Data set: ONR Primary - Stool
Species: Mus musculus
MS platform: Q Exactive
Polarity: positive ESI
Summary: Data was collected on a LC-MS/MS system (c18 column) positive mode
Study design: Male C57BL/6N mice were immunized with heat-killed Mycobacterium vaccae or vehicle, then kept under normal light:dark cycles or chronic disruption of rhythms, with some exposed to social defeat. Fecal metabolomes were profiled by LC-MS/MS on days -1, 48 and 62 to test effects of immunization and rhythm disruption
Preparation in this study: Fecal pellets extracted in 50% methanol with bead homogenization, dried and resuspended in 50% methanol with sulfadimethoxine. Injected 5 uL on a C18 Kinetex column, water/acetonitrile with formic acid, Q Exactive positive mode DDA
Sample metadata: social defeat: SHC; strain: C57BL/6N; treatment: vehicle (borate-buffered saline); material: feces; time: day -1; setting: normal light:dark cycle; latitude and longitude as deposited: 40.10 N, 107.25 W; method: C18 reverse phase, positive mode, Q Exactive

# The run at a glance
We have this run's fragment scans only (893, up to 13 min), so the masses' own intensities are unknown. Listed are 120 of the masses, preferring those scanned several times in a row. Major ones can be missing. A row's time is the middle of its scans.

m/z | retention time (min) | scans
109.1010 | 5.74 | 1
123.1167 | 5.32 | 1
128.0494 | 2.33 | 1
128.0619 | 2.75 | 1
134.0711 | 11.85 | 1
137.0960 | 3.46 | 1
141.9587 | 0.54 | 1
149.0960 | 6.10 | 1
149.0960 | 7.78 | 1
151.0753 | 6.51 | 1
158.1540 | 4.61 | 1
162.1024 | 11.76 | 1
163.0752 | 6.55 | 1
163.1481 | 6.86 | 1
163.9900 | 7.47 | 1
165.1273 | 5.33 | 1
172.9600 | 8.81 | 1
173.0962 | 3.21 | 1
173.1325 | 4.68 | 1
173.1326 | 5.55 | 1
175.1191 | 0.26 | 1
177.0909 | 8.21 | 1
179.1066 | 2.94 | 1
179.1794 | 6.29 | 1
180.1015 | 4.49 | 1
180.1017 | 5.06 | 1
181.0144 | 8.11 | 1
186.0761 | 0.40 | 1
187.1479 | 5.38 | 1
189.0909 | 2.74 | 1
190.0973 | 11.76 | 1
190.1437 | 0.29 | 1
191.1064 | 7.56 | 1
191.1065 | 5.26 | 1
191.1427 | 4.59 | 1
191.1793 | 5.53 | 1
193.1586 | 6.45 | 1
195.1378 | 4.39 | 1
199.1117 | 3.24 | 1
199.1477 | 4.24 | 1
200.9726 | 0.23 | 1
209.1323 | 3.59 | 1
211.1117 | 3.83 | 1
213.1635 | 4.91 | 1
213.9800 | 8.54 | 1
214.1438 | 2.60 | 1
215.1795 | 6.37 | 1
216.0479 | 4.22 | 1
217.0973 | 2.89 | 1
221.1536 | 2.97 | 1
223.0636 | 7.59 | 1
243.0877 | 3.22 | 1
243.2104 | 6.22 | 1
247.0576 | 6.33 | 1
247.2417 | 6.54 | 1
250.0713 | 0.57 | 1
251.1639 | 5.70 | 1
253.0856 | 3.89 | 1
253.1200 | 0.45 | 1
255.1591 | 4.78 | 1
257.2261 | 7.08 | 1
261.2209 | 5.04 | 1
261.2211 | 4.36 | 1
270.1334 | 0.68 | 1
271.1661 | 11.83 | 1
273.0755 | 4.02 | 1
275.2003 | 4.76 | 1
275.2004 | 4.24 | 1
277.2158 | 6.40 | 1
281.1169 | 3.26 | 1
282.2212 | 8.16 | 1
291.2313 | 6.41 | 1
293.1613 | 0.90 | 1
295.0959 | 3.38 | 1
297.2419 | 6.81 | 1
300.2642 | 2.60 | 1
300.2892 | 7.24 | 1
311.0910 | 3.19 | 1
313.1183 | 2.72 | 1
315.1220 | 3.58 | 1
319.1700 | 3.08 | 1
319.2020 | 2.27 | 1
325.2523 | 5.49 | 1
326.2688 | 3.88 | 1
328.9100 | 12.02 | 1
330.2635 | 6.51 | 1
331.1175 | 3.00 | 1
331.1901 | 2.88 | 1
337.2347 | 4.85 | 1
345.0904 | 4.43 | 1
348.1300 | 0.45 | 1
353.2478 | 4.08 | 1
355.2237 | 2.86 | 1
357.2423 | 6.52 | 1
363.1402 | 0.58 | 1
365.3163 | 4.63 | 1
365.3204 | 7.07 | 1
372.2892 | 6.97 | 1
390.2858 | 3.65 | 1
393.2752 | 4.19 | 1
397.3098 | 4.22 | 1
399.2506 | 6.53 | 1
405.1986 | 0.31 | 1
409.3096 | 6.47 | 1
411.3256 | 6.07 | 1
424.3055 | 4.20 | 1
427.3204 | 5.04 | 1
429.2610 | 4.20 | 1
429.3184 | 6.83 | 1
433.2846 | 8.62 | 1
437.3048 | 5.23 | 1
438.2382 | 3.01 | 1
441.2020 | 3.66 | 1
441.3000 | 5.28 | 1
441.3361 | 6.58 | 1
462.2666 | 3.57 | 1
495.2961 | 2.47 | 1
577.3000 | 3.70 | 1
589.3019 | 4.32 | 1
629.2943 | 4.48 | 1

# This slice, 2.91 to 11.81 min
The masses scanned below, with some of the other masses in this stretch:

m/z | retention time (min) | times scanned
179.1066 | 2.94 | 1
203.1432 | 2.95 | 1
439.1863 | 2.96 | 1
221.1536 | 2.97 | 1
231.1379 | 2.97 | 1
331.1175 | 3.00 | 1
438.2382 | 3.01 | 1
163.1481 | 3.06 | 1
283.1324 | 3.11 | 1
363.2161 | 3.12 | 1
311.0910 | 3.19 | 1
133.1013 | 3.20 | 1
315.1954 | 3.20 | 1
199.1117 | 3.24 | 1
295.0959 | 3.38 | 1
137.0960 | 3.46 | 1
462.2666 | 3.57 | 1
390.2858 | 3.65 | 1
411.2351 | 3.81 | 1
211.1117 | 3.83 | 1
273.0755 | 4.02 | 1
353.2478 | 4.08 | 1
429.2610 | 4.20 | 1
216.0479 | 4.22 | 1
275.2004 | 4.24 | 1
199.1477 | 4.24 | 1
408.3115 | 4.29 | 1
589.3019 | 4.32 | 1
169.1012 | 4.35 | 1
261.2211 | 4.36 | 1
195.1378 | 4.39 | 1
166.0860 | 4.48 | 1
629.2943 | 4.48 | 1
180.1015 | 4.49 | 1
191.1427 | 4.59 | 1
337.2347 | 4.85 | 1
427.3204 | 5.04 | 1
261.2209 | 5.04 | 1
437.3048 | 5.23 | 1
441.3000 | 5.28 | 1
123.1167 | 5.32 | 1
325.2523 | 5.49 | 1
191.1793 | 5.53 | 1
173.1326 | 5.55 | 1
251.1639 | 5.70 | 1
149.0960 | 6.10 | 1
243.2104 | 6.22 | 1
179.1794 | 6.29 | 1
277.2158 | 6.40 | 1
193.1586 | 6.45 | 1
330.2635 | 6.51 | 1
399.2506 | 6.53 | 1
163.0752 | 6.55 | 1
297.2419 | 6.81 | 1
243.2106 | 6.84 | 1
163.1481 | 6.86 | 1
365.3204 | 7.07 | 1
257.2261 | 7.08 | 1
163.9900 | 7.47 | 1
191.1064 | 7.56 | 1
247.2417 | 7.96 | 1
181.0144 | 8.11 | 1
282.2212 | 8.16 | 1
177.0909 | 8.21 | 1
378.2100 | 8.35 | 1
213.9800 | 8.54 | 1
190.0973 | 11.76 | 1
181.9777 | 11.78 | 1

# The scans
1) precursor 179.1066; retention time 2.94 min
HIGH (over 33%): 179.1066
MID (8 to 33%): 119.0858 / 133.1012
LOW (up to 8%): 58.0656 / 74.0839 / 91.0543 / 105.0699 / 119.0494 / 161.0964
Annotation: Ion C11H15O2+, likely [M+H]+ of C11H14O2; structure open.
Peak assignments:
  91.0543 C7H7+ (loss of C4H8O2)
  105.0699 C8H9+ (loss of C3H6O2)
  119.0494 C8H7O+ (loss of C3H8O)
  119.0858 C9H11+ (loss of C2H4O2)
  133.1012 C10H13+ (loss of CH2O2)
  161.0964 C11H13O+ (loss of H2O)
  179.1066 precursor

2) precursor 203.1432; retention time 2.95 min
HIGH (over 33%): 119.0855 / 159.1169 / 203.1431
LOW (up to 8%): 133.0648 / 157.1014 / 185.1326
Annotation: Composition C14H19O+; not identified further. May be an in-source fragment.
Peak assignments:
  119.0855 C9H11+ (loss of C5H8O)
  133.0648 C9H9O+ (loss of C5H10)
  159.1169 C12H15+ (loss of C2H4O)
  185.1326 C14H17+ (loss of H2O)
  203.1431 precursor

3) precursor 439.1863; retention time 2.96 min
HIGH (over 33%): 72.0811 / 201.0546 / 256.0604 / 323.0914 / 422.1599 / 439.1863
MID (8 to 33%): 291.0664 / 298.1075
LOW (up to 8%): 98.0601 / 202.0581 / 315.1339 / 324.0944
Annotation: Best ion formula, uncertain: C24H27N2O6+.
Peak assignments:
  72.0811 C4H10N+
  98.0601 C5H8NO+
  201.0546 C12H9O3+
  256.0604 C14H10NO4+
  291.0664 C18H11O4+
  298.1075 C17H16NO4+
  315.1339 C17H19N2O4+
  323.0914 C19H15O5+
  422.1599 C24H24NO6+ (loss of NH3)
  439.1863 precursor

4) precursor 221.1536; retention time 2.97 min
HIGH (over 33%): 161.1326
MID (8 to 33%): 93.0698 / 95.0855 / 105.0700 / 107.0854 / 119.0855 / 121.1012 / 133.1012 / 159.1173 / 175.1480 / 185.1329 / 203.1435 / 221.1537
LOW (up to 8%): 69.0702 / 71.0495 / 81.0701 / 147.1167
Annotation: Ion C14H21O2+, likely [M+H]+ of C14H20O2; structure open.
Peak assignments:
  69.0702 C5H9+
  71.0495 C4H7O+
  81.0701 C6H9+
  93.0698 C7H9+
  95.0855 C7H11+
  105.0700 C8H9+
  107.0854 C8H11+
  119.0855 C9H11+
  121.1012 C9H13+
  133.1012 C10H13+ (loss of C4H8O2)
  147.1167 C11H15+ (loss of C3H6O2)
  159.1173 C12H15+ (loss of C2H6O2)
  161.1326 C12H17+ (loss of C2H4O2)
  175.1480 C13H19+ (loss of CH2O2)
  185.1329 C14H17+ (loss of 2 H2O)
  203.1435 C14H19O+ (loss of H2O)
  221.1537 precursor

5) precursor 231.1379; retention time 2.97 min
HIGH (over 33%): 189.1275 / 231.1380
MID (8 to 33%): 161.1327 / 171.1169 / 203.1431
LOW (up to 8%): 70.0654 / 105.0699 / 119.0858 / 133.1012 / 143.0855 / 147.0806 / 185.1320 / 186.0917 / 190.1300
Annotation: Composition C15H19O2+; not identified further.
Peak assignments:
  105.0699 C8H9+
  119.0858 C9H11+
  161.1327 C12H17+ (loss of C3H2O2)
  171.1169 C13H15+ (loss of C2H4O2)
  185.1320 C14H17+ (loss of CH2O2)
  189.1275 C13H17O+ (loss of C2H2O)
  203.1431 C14H19O+ (loss of CO)
  231.1380 precursor

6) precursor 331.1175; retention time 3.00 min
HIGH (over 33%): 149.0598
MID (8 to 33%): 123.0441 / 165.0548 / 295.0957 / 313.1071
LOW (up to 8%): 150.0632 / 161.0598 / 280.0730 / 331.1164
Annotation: Ion C18H19O6+, likely [M+H]+ of C18H18O6; structure open. Likely class: Furanoid lignans.
Peak assignments:
  123.0441 C7H7O2+
  149.0598 C9H9O2+
  161.0598 C10H9O2+
  165.0548 C9H9O3+
  295.0957 C18H15O4+ (loss of 2 H2O)
  313.1071 C18H17O5+ (loss of H2O)
  331.1164 precursor
Ranked candidates for C18H18O6 [M+H]+:
  3,4-bis[(3,4-dihydroxyphenyl)methyl]oxolan-2-one, O=C1OCC(Cc2ccc(O)c(O)c2)C1Cc1ccc(O)c(O)c1 13%
  O=C1OCC(Cc2cc(O)cc(O)c2)C1Cc1cc(O)cc(O)c1 (in silico) 6%
  none of these 81%

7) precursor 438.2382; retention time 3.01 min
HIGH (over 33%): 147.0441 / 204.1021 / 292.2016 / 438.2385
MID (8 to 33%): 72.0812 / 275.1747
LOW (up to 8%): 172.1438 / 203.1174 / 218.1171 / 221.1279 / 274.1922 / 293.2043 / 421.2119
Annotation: Level 3: C25H31N3O4 | [M+H]+ | Dicoumaroyl Spermidine or isomer | O=C(C=Cc1ccc(O)cc1)NCCCCNCCCNC(=O)C=Cc1ccc(O)cc1.
Peak assignments:
  72.0812 C4H10N+
  147.0441 C9H7O2+
  172.1438 C8H18N3O+
  203.1174 C12H15N2O+
  204.1021 C12H14NO2+
  221.1279 C12H17N2O2+
  274.1922 C16H24N3O+
  275.1747 C16H23N2O2+
  292.2016 C16H26N3O2+
  421.2119 C25H29N2O4+ (loss of NH3)
  438.2385 precursor

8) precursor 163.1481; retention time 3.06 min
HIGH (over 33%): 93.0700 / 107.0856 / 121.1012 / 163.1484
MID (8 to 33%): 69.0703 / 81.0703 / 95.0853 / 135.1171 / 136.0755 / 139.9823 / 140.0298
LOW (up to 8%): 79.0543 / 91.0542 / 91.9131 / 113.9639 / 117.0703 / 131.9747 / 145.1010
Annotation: Composition C12H19+; not identified further.
Peak assignments:
  69.0703 C5H9+ (loss of C7H10)
  79.0543 C6H7+ (loss of C6H12)
  81.0703 C6H9+ (loss of C6H10)
  91.0542 C7H7+ (loss of C5H12)
  93.0700 C7H9+ (loss of C5H10)
  95.0853 C7H11+ (loss of C5H8)
  107.0856 C8H11+ (loss of C4H8)
  121.1012 C9H13+ (loss of C3H6)
  135.1171 C10H15+ (loss of C2H4)
  163.1484 precursor

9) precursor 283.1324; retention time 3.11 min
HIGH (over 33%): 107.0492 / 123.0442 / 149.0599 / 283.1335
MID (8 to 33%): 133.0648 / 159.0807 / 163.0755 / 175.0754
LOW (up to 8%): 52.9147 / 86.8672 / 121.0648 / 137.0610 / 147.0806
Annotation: Composition C18H19O3+; not identified further.
Peak assignments:
  107.0492 C7H7O+
  121.0648 C8H9O+
  123.0442 C7H7O2+
  133.0648 C9H9O+
  147.0806 C10H11O+
  149.0599 C9H9O2+
  159.0807 C11H11O+
  163.0755 C10H11O2+
  175.0754 C11H11O2+
  283.1335 precursor

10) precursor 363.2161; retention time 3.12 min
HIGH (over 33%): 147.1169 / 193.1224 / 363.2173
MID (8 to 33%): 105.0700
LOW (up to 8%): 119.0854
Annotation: Ion C21H31O5+, likely [M+H]+ of C21H30O5; structure open.
Peak assignments:
  105.0700 C8H9+
  119.0854 C9H11+
  147.1169 C11H15+
  193.1224 C12H17O2+
  363.2173 precursor

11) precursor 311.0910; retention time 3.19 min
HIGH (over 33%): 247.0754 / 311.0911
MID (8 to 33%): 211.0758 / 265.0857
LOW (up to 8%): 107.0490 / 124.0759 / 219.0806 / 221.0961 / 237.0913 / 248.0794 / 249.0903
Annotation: Ion C18H15O5+, likely [M+H]+ of C18H14O5; structure open.
Peak assignments:
  107.0490 C7H7O+
  211.0758 C14H11O2+
  219.0806 C16H11O+ (loss of C2H4O4)
  221.0961 C16H13O+ (loss of C2H2O4)
  237.0913 C16H13O2+ (loss of C2H2O3)
  247.0754 C17H11O2+ (loss of CH2O2 + H2O)
  249.0903 C17H13O2+ (loss of CH2O3)
  265.0857 C17H13O3+ (loss of CH2O2)
  311.0911 precursor

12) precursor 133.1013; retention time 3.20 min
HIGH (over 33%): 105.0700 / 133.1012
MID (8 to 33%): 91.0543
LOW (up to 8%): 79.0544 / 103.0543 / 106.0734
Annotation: Composition C10H13+; not identified further.
Peak assignments:
  79.0544 C6H7+ (loss of C4H6)
  91.0543 C7H7+ (loss of C3H6)
  105.0700 C8H9+ (loss of C2H4)
  133.1012 precursor

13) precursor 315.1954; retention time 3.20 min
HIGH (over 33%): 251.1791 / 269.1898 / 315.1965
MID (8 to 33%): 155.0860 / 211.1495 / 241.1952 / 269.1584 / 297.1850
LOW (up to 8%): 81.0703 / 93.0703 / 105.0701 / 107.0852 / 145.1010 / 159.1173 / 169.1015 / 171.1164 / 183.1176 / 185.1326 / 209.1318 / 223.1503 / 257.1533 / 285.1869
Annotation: Composition C20H27O3+; not identified further. Likely class: Prenol lipids.
Peak assignments:
  81.0703 C6H9+
  93.0703 C7H9+
  105.0701 C8H9+
  107.0852 C8H11+
  145.1010 C11H13+
  155.0860 C12H11+
  159.1173 C12H15+
  169.1015 C13H13+
  171.1164 C13H15+
  183.1176 C14H15+
  185.1326 C14H17+
  209.1318 C16H17+
  241.1952 C18H25+ (loss of C2H2O3)
  251.1791 C19H23+ (loss of CH2O2 + H2O)
  257.1533 C17H21O2+ (loss of C3H6O)
  269.1898 C19H25O+ (loss of CH2O2)
  297.1850 C20H25O2+ (loss of H2O)
  315.1965 precursor

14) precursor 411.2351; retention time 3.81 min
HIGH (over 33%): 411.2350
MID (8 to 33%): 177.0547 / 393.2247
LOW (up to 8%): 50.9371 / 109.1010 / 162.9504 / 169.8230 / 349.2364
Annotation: Best ion formula, uncertain: C20H36NaO7+.
Peak assignments:
  109.1010 C8H13+
  177.0547 C10H9O3+
  349.2364 C19H34NaO4+ (loss of CH2O3)
  393.2247 C20H34NaO6+ (loss of H2O)
  411.2350 precursor

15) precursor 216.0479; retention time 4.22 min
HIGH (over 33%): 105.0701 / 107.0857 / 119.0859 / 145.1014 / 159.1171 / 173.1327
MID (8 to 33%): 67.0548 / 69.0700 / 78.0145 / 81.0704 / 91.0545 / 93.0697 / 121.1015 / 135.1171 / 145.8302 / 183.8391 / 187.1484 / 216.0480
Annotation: Best ion formula, uncertain: C6H11NNaO6+. Another ion of the same compound would help confirm this.

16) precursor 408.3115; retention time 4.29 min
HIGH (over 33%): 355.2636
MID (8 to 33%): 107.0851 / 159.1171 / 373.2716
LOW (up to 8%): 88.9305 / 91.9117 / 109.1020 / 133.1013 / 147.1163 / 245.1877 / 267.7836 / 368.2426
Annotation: Ion C24H42NO4+, likely [M+NH4]+ of C24H38O4; structure open. Likely class: Steroids and steroid derivatives.
Peak assignments:
  107.0851 C8H11+
  109.1020 C8H13+
  133.1013 C10H13+
  147.1163 C11H15+
  159.1171 C12H15+
  355.2636 C24H35O2+ (loss of 2 H2O + NH3)

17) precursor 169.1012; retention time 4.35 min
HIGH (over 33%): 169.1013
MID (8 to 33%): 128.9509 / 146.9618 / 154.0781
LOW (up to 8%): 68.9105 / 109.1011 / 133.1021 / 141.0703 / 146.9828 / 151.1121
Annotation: Best ion formula, uncertain: C13H13+. May be an in-source fragment.

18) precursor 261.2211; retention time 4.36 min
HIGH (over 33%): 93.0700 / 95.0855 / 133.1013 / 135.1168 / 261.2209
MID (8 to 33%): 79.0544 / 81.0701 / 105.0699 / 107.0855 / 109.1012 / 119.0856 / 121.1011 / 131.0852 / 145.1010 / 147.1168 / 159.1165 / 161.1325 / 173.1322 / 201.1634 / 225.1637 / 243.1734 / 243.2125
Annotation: Composition C18H29O+; not identified further. This scan alone may not settle the call.
Peak assignments:
  79.0544 C6H7+
  81.0701 C6H9+
  93.0700 C7H9+
  95.0855 C7H11+
  105.0699 C8H9+
  107.0855 C8H11+
  109.1012 C8H13+
  119.0856 C9H11+
  121.1011 C9H13+
  131.0852 C10H11+
  133.1013 C10H13+
  135.1168 C10H15+
  145.1010 C11H13+
  147.1168 C11H15+
  159.1165 C12H15+
  161.1325 C12H17+
  173.1322 C13H17+ (loss of C5H12O)
  201.1634 C15H21+ (loss of C3H8O)
  261.2209 precursor

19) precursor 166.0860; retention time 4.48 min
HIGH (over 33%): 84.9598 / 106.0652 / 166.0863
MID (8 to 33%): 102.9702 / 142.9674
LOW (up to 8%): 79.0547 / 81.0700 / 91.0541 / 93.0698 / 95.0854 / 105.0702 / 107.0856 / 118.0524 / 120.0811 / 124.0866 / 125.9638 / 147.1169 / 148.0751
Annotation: Ion C9H12NO2+, likely [M+H]+ of C9H11NO2; structure open.

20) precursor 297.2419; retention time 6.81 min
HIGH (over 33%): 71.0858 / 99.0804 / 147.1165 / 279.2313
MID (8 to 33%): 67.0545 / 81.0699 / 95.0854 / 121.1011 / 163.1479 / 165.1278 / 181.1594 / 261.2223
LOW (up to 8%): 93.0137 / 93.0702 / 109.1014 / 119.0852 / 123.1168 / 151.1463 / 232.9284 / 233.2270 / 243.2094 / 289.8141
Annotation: Tentatively the lipid FA 18:2;O (C18H32O3, [M+H]+).
Peak assignments:
  67.0545 C5H7+
  71.0858 C5H11+
  81.0699 C6H9+
  93.0702 C7H9+
  95.0854 C7H11+
  99.0804 C6H11O+
  109.1014 C8H13+
  119.0852 C9H11+
  121.1011 C9H13+
  123.1168 C9H15+
  147.1165 C11H15+
  163.1479 C12H19+
  165.1278 C11H17O+
  181.1594 C12H21O+
  233.2270 C17H29+ (loss of CH2O2 + H2O)
  261.2223 C18H29O+ (loss of 2 H2O)
  279.2313 C18H31O2+ (loss of H2O)

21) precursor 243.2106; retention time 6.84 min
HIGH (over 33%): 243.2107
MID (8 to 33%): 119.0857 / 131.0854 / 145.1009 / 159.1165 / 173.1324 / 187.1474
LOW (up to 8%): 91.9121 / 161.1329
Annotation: Best ion formula, uncertain: C18H27+. This scan alone may not settle the call.
Peak assignments:
  119.0857 C9H11+
  131.0854 C10H11+
  145.1009 C11H13+ (loss of C7H14)
  159.1165 C12H15+ (loss of C6H12)
  161.1329 C12H17+ (loss of C6H10)
  173.1324 C13H17+ (loss of C5H10)
  187.1474 C14H19+ (loss of C4H8)
  243.2107 precursor

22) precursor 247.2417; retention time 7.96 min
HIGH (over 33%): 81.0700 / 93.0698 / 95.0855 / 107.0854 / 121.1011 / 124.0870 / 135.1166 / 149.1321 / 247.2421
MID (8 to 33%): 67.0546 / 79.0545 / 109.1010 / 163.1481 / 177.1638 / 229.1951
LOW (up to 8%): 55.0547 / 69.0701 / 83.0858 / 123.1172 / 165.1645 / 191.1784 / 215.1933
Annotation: Composition C18H31+; not identified further.
Peak assignments:
  55.0547 C4H7+
  67.0546 C5H7+
  69.0701 C5H9+
  79.0545 C6H7+
  81.0700 C6H9+
  83.0858 C6H11+
  93.0698 C7H9+
  95.0855 C7H11+
  107.0854 C8H11+
  109.1010 C8H13+
  121.1011 C9H13+
  123.1172 C9H15+
  135.1166 C10H15+
  149.1321 C11H17+ (loss of C7H14)
  163.1481 C12H19+ (loss of C6H12)
  165.1645 C12H21+ (loss of C6H10)
  177.1638 C13H21+ (loss of C5H10)
  247.2421 precursor
Ranked candidates:
  octadeca-7,9,12-trien-6-ol, CCCCCC=CCC=CC=CC(O)CCCCC as [M+H-H2O]+ 16%
  octadeca-9,12,15-trien-8-ol, CCC=CCC=CCC=CC(O)CCCCCCC as [M+H-H2O]+ 8%
  octadeca-3,6,9,12-tetraene, CCC=CCC=CCC=CCC=CCCCCC as [M+H]+ 6%
  none of these 70%

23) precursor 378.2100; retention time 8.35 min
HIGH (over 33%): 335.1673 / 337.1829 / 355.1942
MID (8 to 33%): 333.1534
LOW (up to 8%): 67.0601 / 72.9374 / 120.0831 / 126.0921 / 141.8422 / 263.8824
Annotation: Neutral losses: C2H7N to 333.1534. Small ions: 126.0921 C7H12NO+.

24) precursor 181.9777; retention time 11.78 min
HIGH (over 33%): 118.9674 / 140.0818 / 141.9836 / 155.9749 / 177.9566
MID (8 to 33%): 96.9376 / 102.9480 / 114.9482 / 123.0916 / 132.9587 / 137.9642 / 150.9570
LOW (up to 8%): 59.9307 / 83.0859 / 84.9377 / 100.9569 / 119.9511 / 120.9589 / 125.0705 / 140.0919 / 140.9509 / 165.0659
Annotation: Likely inorganic or metal-containing ion.

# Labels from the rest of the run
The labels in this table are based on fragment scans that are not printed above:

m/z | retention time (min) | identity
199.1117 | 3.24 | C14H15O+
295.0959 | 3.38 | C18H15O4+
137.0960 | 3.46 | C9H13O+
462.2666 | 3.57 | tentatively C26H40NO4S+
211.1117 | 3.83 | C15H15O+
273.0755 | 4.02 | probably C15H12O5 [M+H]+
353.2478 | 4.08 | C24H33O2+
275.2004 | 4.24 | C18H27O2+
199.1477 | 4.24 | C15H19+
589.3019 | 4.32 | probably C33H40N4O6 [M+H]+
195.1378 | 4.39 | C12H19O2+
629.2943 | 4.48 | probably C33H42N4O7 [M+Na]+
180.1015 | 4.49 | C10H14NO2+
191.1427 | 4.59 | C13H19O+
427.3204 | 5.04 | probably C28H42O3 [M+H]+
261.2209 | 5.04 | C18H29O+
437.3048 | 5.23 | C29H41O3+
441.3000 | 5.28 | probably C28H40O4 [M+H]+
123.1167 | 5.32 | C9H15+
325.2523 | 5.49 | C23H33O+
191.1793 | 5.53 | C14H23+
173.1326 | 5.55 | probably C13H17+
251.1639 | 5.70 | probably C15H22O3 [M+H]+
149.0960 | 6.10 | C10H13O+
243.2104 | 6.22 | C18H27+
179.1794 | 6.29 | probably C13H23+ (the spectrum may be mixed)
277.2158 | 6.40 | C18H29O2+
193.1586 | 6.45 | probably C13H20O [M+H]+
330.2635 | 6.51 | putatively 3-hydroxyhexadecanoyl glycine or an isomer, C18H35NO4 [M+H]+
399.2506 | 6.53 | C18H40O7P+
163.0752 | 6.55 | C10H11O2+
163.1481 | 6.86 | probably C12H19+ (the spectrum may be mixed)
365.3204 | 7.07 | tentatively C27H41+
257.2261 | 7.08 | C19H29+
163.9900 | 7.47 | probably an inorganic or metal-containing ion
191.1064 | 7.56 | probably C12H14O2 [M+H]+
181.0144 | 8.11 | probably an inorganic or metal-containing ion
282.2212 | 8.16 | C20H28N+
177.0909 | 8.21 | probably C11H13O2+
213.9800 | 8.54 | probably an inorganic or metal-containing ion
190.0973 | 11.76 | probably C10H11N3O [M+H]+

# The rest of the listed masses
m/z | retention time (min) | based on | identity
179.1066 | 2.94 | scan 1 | probably C11H14O2 [M+H]+
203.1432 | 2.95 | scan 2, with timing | probably [M+H-H2O]+ of the molecule that gives 221.1536 (C14H20O2)
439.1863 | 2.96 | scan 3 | tentatively C24H27N2O6+
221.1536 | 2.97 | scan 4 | probably C14H20O2 [M+H]+
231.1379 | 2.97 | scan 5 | C15H19O2+
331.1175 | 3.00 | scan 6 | probably C18H18O6 [M+H]+
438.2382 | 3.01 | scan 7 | tentatively Dicoumaroyl Spermidine or an isomer, C25H31N3O4 [M+H]+
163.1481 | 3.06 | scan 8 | C12H19+
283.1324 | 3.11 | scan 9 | C18H19O3+
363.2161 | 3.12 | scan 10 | probably C21H30O5 [M+H]+
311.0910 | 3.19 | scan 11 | probably C18H14O5 [M+H]+
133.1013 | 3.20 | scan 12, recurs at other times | C10H13+ (perhaps background, or a peak's tail)
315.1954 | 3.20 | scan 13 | C20H27O3+
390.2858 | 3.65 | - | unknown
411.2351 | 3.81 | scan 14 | tentatively C20H36NaO7+
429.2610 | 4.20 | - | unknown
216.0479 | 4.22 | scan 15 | tentatively C6H11NNaO6+
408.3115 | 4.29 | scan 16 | probably C24H38O4 [M+NH4]+
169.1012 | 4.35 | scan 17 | tentatively C13H13+
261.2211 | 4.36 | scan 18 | probably C18H29O+
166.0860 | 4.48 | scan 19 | probably C9H11NO2 [M+H]+
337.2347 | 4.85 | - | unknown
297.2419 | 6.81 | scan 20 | tentatively FA 18:2;O, C18H32O3 [M+H]+
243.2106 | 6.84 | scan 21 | tentatively C18H27+
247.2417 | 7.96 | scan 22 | C18H31+
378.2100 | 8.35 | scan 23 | unknown
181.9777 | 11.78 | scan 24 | probably an inorganic or metal-containing ion

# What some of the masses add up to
- At 2.97 min, 2 masses probably come from one molecule, C14H20O2: 221.1536 [M+H]+ and 203.1432 [M+H-H2O]+.